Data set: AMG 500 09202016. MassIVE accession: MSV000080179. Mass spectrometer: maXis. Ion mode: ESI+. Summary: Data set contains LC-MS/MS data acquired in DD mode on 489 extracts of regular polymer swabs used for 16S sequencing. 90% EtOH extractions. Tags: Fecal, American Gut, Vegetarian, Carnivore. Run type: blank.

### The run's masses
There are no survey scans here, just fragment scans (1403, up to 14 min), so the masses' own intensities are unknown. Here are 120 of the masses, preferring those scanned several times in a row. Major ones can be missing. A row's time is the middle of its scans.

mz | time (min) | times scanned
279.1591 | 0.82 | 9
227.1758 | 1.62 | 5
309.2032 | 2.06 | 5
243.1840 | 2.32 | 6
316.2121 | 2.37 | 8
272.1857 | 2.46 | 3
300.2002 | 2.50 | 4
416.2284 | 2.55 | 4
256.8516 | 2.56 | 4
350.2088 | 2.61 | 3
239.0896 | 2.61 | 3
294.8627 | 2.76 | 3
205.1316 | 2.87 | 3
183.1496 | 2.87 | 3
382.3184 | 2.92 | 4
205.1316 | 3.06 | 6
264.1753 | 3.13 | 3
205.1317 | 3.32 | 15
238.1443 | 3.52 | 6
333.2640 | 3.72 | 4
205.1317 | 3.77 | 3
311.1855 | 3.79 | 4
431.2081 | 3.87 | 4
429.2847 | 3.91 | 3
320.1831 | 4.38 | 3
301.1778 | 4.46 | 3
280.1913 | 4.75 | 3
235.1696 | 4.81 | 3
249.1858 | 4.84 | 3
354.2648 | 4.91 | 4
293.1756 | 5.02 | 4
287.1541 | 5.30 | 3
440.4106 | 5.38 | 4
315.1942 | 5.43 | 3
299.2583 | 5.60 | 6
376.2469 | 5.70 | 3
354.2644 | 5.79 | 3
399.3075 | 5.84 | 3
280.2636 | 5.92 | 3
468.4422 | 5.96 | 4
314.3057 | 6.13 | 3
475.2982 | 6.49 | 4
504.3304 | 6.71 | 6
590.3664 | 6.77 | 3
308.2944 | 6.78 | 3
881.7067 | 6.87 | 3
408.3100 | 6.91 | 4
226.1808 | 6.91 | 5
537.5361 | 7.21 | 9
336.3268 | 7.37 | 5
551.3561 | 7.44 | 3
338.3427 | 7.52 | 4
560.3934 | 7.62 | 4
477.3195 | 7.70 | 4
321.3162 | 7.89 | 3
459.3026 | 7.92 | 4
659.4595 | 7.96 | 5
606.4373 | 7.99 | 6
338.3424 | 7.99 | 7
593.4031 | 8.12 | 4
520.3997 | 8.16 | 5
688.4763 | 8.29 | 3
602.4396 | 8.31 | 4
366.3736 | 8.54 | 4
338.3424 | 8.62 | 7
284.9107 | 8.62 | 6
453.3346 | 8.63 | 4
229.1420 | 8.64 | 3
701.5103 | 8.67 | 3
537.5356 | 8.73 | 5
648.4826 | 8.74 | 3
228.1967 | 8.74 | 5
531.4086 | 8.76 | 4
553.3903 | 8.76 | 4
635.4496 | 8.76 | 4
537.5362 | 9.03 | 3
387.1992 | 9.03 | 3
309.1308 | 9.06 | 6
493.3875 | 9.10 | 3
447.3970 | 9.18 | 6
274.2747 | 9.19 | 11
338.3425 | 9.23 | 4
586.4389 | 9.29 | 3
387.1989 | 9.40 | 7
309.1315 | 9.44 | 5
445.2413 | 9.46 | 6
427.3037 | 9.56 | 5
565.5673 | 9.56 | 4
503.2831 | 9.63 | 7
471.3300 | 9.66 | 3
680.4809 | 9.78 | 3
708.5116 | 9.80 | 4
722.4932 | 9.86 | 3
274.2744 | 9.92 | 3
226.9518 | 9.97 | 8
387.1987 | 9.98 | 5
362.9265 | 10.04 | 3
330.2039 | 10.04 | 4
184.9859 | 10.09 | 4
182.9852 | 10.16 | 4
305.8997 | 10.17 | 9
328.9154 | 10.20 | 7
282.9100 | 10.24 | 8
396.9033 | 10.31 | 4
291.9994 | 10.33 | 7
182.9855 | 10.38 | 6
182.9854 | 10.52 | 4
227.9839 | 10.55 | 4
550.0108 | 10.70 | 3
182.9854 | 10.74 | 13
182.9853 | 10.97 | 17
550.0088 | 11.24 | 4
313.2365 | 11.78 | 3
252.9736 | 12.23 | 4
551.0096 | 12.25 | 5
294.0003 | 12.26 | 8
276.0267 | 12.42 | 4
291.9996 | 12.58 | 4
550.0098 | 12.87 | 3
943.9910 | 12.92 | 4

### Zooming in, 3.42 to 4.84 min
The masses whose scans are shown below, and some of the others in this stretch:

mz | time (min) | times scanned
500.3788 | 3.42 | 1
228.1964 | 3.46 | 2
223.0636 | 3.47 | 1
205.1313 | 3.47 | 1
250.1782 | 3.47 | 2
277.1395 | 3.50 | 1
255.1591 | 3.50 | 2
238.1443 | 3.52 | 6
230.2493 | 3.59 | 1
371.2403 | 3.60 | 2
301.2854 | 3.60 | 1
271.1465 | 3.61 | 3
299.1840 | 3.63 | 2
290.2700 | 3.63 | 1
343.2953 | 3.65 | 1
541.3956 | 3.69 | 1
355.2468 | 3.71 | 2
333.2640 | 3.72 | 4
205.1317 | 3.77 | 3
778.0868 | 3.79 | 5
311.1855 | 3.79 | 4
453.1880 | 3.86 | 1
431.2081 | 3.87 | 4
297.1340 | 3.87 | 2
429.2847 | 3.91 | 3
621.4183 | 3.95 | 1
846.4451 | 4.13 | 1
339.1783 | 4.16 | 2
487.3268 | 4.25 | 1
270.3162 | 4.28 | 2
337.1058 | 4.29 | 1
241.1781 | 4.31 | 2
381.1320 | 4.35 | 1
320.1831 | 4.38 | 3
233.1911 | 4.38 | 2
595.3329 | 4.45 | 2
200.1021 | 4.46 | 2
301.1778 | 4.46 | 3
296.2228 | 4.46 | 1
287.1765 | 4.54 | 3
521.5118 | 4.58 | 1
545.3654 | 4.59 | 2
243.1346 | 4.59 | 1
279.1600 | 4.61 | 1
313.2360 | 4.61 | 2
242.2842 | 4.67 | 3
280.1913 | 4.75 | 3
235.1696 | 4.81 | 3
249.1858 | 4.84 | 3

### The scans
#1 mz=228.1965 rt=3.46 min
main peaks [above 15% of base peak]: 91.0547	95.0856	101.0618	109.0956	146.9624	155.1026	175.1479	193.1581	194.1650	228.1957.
Tentative composition C13H26NO2+.

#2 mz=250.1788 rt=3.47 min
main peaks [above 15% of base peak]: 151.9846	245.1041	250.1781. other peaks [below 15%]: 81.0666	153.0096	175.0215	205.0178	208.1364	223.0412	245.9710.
Composition C13H25NNaO2+; not identified further. This ion alone may not settle the call.

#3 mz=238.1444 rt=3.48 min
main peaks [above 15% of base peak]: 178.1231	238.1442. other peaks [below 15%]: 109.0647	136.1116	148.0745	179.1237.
Likely formula C13H19NO3 ([M+H]+, ion C13H20NO3+).
Assigned peaks: m/z 109.0647 C7H9O+ (C6H11NO2 lost); m/z 136.1116 C9H14N+ (C4H6O3 lost); m/z 148.0745 C9H10NO+ (C4H10O2 lost); m/z 178.1231 C11H16NO+ (C2H4O2 lost); m/z 238.1442 precursor

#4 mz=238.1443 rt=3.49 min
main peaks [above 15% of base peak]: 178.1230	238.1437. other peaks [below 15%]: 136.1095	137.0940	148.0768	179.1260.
Likely formula C13H19NO3 ([M+H]+, ion C13H20NO3+). This scan alone may not settle the call.
Assigned peaks: m/z 178.1230 C11H16NO+ (C2H4O2 lost); m/z 238.1437 precursor

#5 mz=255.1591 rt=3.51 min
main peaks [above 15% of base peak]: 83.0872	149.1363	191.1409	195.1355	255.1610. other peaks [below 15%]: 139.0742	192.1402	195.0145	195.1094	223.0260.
Tentative composition C14H23O4+. Much of the strong signal is not assigned to this ion.

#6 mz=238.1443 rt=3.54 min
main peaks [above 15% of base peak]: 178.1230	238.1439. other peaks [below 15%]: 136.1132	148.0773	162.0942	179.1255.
Likely formula C13H19NO3 ([M+H]+, ion C13H20NO3+). This scan alone may not settle the call.
Assigned peaks: m/z 178.1230 C11H16NO+ (C2H4O2 lost); m/z 238.1439 precursor

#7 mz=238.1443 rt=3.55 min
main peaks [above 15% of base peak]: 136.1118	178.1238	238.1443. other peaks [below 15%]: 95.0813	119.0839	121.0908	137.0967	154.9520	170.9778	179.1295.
Composition C13H20NO3+; not identified further. This scan alone may not settle the call.

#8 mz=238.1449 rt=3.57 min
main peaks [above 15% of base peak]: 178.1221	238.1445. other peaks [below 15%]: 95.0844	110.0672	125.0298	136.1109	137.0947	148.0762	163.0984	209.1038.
Likely formula C13H19NO3 ([M+H]+, ion C13H20NO3+). This scan alone may not settle the call.
Assigned peaks: m/z 95.0844 C7H11+ (C6H9NO3 lost); m/z 136.1109 C9H14N+ (C4H6O3 lost); m/z 148.0762 C9H10NO+ (C4H10O2 lost); m/z 163.0984 C10H13NO+•; m/z 178.1221 C11H16NO+ (C2H4O2 lost); m/z 209.1038 C11H15NO3+•; m/z 238.1445 precursor

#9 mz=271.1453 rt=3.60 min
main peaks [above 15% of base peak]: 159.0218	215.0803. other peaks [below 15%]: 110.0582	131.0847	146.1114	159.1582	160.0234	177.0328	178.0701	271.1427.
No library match. No confident formula. Fragments with one fitting formula: 131.0847 C10H11+.

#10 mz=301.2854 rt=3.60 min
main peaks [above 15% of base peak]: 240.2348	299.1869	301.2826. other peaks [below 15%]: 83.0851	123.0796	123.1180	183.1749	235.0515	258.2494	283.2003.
Tentative composition C17H37N2O2+. Much of the strong signal is not assigned to this ion.

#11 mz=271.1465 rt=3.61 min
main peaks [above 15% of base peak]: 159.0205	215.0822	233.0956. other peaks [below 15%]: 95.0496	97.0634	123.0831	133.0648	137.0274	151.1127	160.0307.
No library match. Candidate ion formulas, none certain: C14H24O3P+, score 0.12. Fragments with one fitting formula: 95.0496 C6H7O+.

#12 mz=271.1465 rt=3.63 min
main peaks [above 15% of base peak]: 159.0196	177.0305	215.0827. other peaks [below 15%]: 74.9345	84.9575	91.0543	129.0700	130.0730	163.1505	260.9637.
Tentative composition C14H24O3P+.
Assigned peaks: m/z 91.0543 C7H7+ (C7H17O3P lost); m/z 129.0700 C10H9+; m/z 159.0196 C6H8O3P+ (C8H16 lost); m/z 215.0827 C10H16O3P+ (C4H8 lost)
Possible structures for C14H23O3P [M+H]+ (probability): dibutoxyphosphorylbenzene, CCCCOP(=O)(OCCCC)c1ccccc1, p=0.38; something else, p=0.62

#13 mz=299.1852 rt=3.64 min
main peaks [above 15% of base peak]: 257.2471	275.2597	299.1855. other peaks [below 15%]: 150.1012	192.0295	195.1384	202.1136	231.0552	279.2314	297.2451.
Tentative composition C16H27O5+. This scan alone may not settle the call.

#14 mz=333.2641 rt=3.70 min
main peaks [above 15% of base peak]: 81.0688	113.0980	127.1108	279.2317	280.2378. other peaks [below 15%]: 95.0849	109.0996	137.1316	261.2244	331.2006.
Tentative composition C18H37O5+.
Assigned peaks: m/z 81.0688 C6H9+; m/z 95.0849 C7H11+; m/z 127.1108 C8H15O+; m/z 137.1316 C10H17+; m/z 279.2317 C18H31O2+ (3 H2O lost)
Possible structures for C18H36O5 [M+H]+ (probability): Isophloionolic acid, O=C(O)CCCCCCCC(O)C(O)CCCCCCCCO, p=0.15; 9,10,12-trihydroxyoctadecanoic acid, CCCCCCC(O)CC(O)C(O)CCCCCCCC(=O)O, p=0.05; 9,10,13-trihydroxystearic acid, CCCCCC(O)CCC(O)C(O)CCCCCCCC(=O)O, p=0.04; something else, p=0.76

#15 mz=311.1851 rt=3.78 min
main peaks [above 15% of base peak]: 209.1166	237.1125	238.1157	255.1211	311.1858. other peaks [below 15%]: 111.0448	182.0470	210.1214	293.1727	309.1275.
Likely formula C17H26O5 ([M+H]+, ion C17H27O5+).
Assigned peaks: m/z 111.0448 C6H7O2+; m/z 209.1166 C12H17O3+ (C5H10O2 lost); m/z 237.1125 C13H17O4+ (C4H10O lost); m/z 255.1211 C13H19O5+ (C4H8 lost); m/z 293.1727 C17H25O4+ (H2O lost); m/z 311.1858 precursor

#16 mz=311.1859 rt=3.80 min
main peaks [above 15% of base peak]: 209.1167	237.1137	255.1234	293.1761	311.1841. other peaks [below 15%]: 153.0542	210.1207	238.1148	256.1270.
Tentative composition C17H27O5+. This scan alone may not settle the call.
Assigned peaks: m/z 153.0542 C8H9O3+ (C9H18O2 lost); m/z 209.1167 C12H17O3+ (C5H10O2 lost); m/z 255.1234 C13H19O5+ (C4H8 lost); m/z 293.1761 C17H25O4+ (H2O lost); m/z 311.1841 precursor

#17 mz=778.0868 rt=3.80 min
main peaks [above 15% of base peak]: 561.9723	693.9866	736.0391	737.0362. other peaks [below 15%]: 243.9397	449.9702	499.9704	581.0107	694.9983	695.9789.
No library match. No confident formula. Losses from the precursor: C3H6 to 736.0391.

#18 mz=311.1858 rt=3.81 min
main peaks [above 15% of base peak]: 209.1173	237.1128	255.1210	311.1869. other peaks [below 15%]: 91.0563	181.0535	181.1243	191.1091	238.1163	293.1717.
Tentative composition C17H27O5+. This scan alone may not settle the call.
Assigned peaks: m/z 209.1173 C12H17O3+ (C5H10O2 lost); m/z 237.1128 C13H17O4+ (C4H10O lost); m/z 255.1210 C13H19O5+ (C4H8 lost); m/z 311.1869 precursor

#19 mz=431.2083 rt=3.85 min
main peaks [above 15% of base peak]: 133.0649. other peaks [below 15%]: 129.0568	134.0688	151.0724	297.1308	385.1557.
Tentative composition C24H31O7+. This scan alone may not settle the call.
Assigned peaks: m/z 133.0649 C9H9O+

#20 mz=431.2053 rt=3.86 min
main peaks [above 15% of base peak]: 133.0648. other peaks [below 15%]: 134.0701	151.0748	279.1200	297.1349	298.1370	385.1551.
Tentative composition C24H31O7+. This scan alone may not settle the call.
Assigned peaks: m/z 133.0648 C9H9O+; m/z 151.0748 C9H11O2+

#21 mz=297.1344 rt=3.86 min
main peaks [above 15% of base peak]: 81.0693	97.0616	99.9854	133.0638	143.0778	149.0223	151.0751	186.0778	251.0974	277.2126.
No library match. Candidate ion formulas, none certain: C16H17N4O2+, score 0.19. Losses from the precursor: C6H10O4 to 151.0751. Fragments with one fitting formula: 81.0693 C6H9+.

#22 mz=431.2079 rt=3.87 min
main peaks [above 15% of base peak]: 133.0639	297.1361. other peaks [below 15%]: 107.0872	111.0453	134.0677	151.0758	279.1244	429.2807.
Tentative composition C24H31O7+. This scan alone may not settle the call.
Assigned peaks: m/z 133.0639 C9H9O+; m/z 151.0758 C9H11O2+

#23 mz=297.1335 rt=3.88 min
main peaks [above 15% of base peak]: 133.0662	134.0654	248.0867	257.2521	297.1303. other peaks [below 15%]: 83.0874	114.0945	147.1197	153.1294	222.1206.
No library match. No confident formula.

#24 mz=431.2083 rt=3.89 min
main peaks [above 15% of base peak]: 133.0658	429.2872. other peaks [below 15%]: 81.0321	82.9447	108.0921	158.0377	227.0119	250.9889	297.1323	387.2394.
Tentative composition C24H31O7+. This scan alone may not settle the call.

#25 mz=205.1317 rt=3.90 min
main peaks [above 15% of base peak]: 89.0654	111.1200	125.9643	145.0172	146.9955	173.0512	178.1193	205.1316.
Tentative composition C10H18N2NaO+. This scan alone may not settle the call.

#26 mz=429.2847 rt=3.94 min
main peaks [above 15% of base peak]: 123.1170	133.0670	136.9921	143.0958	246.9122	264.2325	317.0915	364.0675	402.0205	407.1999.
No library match. No confident formula. Fragments with one fitting formula: 123.1170 C9H15+.

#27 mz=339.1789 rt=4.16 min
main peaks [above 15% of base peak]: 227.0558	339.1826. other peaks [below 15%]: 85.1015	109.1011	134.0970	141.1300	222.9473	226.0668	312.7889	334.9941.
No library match. No confident formula. Fragments with one fitting formula: 134.0970 C9H12N+, 109.1011 C8H13+, 85.1015 C6H13+.

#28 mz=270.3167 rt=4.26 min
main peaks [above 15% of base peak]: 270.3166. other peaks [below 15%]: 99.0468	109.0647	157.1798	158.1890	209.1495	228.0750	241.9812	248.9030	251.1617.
Tentative composition C18H40N+.
Assigned peaks: m/z 158.1890 C10H24N+ (C8H16 lost); m/z 270.3166 precursor

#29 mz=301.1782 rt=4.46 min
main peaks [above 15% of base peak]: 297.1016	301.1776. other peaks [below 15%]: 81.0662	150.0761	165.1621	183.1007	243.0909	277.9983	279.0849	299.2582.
Tentative composition C17H26NaO3+. This ion alone may not settle the call.

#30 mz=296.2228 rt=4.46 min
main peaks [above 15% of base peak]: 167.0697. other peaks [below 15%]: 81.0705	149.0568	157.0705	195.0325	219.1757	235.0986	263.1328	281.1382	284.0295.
Tentative composition C17H30NO3+.
Assigned peaks: m/z 81.0705 C6H9+; m/z 167.0697 C9H11O3+ (C8H19N lost)

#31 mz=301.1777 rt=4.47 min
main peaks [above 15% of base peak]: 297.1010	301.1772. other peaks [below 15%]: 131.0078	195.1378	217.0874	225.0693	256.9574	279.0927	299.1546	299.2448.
Tentative composition C17H26NaO3+. This ion alone may not settle the call.

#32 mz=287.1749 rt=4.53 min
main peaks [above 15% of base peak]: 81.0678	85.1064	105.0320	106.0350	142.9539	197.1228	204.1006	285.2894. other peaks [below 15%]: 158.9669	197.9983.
Likely formula C17H22N2O2 ([M+H]+, ion C17H23N2O2+). Much of the strong signal is not assigned to this ion.

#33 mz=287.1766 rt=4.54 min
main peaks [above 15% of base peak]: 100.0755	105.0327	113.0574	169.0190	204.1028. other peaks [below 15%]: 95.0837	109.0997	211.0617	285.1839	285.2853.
Likely formula C17H22N2O2 ([M+H]+, ion C17H23N2O2+). This scan alone may not settle the call.
Assigned peaks: m/z 100.0755 C5H10NO+ (C12H13NO lost); m/z 105.0327 C7H5O+ (C10H18N2O lost); m/z 204.1028 C12H14NO2+ (C5H9N lost)

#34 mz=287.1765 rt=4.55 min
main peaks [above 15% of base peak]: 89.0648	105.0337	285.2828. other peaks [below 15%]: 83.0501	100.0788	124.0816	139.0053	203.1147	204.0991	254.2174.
Tentative composition C17H23N2O2+. This scan alone may not settle the call.

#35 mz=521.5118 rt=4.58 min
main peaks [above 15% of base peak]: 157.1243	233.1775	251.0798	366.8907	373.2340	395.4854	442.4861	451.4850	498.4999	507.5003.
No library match. No confident formula.

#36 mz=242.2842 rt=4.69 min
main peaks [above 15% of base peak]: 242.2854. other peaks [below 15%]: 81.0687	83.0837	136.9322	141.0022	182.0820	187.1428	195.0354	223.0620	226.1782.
Composition C16H36N+; not identified further.

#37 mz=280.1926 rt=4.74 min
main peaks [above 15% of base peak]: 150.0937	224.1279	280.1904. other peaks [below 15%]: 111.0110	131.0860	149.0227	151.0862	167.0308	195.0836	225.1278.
Likely formula C16H25NO3 ([M+H]+, ion C16H26NO3+). This scan alone may not settle the call.
Assigned peaks: m/z 131.0860 C10H11+ (C6H15NO3 lost); m/z 149.0227 C8H5O3+; m/z 224.1279 C12H18NO3+ (C4H8 lost); m/z 280.1904 precursor
Possible structures for C16H25NO3 [M+H]+ (probability): Axomadol, COc1cccc(C2(O)CC(O)CCC2CN(C)C)c1, p=0.36; something else, p=0.64

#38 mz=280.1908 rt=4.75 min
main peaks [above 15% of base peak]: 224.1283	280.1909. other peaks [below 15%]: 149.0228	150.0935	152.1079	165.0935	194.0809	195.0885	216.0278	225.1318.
Composition C16H26NO3+; not identified further. This scan alone may not settle the call.
Assigned peaks: m/z 149.0228 C8H5O3+; m/z 194.0809 C10H12NO3+ (C6H14 lost); m/z 195.0885 C10H13NO3+•; m/z 224.1283 C12H18NO3+ (C4H8 lost); m/z 280.1909 precursor

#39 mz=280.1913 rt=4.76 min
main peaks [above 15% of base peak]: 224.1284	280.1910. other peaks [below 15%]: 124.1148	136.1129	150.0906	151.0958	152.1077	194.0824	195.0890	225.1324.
Likely formula C16H25NO3 ([M+H]+, ion C16H26NO3+).
Assigned peaks: m/z 136.1129 C9H14N+ (C7H12O3 lost); m/z 150.0906 C9H12NO+ (C7H14O2 lost); m/z 152.1077 C9H14NO+ (C7H12O2 lost); m/z 195.0890 C10H13NO3+•; m/z 224.1284 C12H18NO3+ (C4H8 lost); m/z 280.1910 precursor

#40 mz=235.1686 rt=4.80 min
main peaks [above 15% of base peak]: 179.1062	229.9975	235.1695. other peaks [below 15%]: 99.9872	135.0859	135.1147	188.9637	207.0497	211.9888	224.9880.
Likely formula C15H22O2 ([M+H]+, ion C15H23O2+).

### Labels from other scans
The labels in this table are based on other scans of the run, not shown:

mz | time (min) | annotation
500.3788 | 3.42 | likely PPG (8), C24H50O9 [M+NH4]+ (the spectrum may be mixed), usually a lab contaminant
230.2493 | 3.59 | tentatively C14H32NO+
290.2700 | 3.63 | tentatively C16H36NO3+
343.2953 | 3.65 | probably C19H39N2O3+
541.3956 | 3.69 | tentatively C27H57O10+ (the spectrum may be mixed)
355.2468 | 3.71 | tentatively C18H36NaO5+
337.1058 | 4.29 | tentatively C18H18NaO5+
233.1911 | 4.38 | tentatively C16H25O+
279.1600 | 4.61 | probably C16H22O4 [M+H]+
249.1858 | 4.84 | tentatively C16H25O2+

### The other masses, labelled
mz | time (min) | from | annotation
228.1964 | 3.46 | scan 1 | tentatively C13H26NO2+
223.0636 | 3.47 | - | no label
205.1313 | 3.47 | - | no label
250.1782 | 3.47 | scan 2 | probably C13H25NNaO2+
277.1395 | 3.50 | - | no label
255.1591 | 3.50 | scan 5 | tentatively C14H23O4+ (the spectrum may be mixed)
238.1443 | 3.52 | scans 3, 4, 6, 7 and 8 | probably C13H19NO3 [M+H]+
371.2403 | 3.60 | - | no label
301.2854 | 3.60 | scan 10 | tentatively C17H37N2O2+ (the spectrum may be mixed)
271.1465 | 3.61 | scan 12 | tentatively C14H24O3P+
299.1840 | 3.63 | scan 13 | tentatively C16H27O5+
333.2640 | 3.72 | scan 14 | tentatively C18H37O5+
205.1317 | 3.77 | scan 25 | tentatively C10H18N2NaO+
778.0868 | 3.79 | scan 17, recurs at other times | no label (perhaps background, or a peak's tail)
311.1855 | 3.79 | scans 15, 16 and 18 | probably C17H26O5 [M+H]+
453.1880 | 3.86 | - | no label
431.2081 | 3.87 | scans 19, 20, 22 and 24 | tentatively C24H31O7+
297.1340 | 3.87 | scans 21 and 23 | no label
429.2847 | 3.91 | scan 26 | no label
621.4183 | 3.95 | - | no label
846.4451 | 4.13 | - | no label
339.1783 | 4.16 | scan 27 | no label
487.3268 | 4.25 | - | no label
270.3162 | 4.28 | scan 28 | tentatively C18H40N+
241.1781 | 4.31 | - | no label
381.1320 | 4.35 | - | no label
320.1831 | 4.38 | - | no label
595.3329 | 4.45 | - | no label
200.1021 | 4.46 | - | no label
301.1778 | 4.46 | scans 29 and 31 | tentatively C17H26NaO3+
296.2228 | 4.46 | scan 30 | tentatively C17H30NO3+
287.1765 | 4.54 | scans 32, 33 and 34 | probably C17H22N2O2 [M+H]+ (the spectrum may be mixed)
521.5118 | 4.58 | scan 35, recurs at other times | no label (perhaps background, or a peak's tail)
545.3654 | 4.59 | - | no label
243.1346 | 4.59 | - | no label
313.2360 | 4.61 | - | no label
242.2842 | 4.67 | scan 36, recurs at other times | probably C16H36N+ (perhaps background, or a peak's tail)
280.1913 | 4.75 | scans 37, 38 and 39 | probably C16H25NO3 [M+H]+
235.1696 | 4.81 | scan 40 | probably C15H22O2 [M+H]+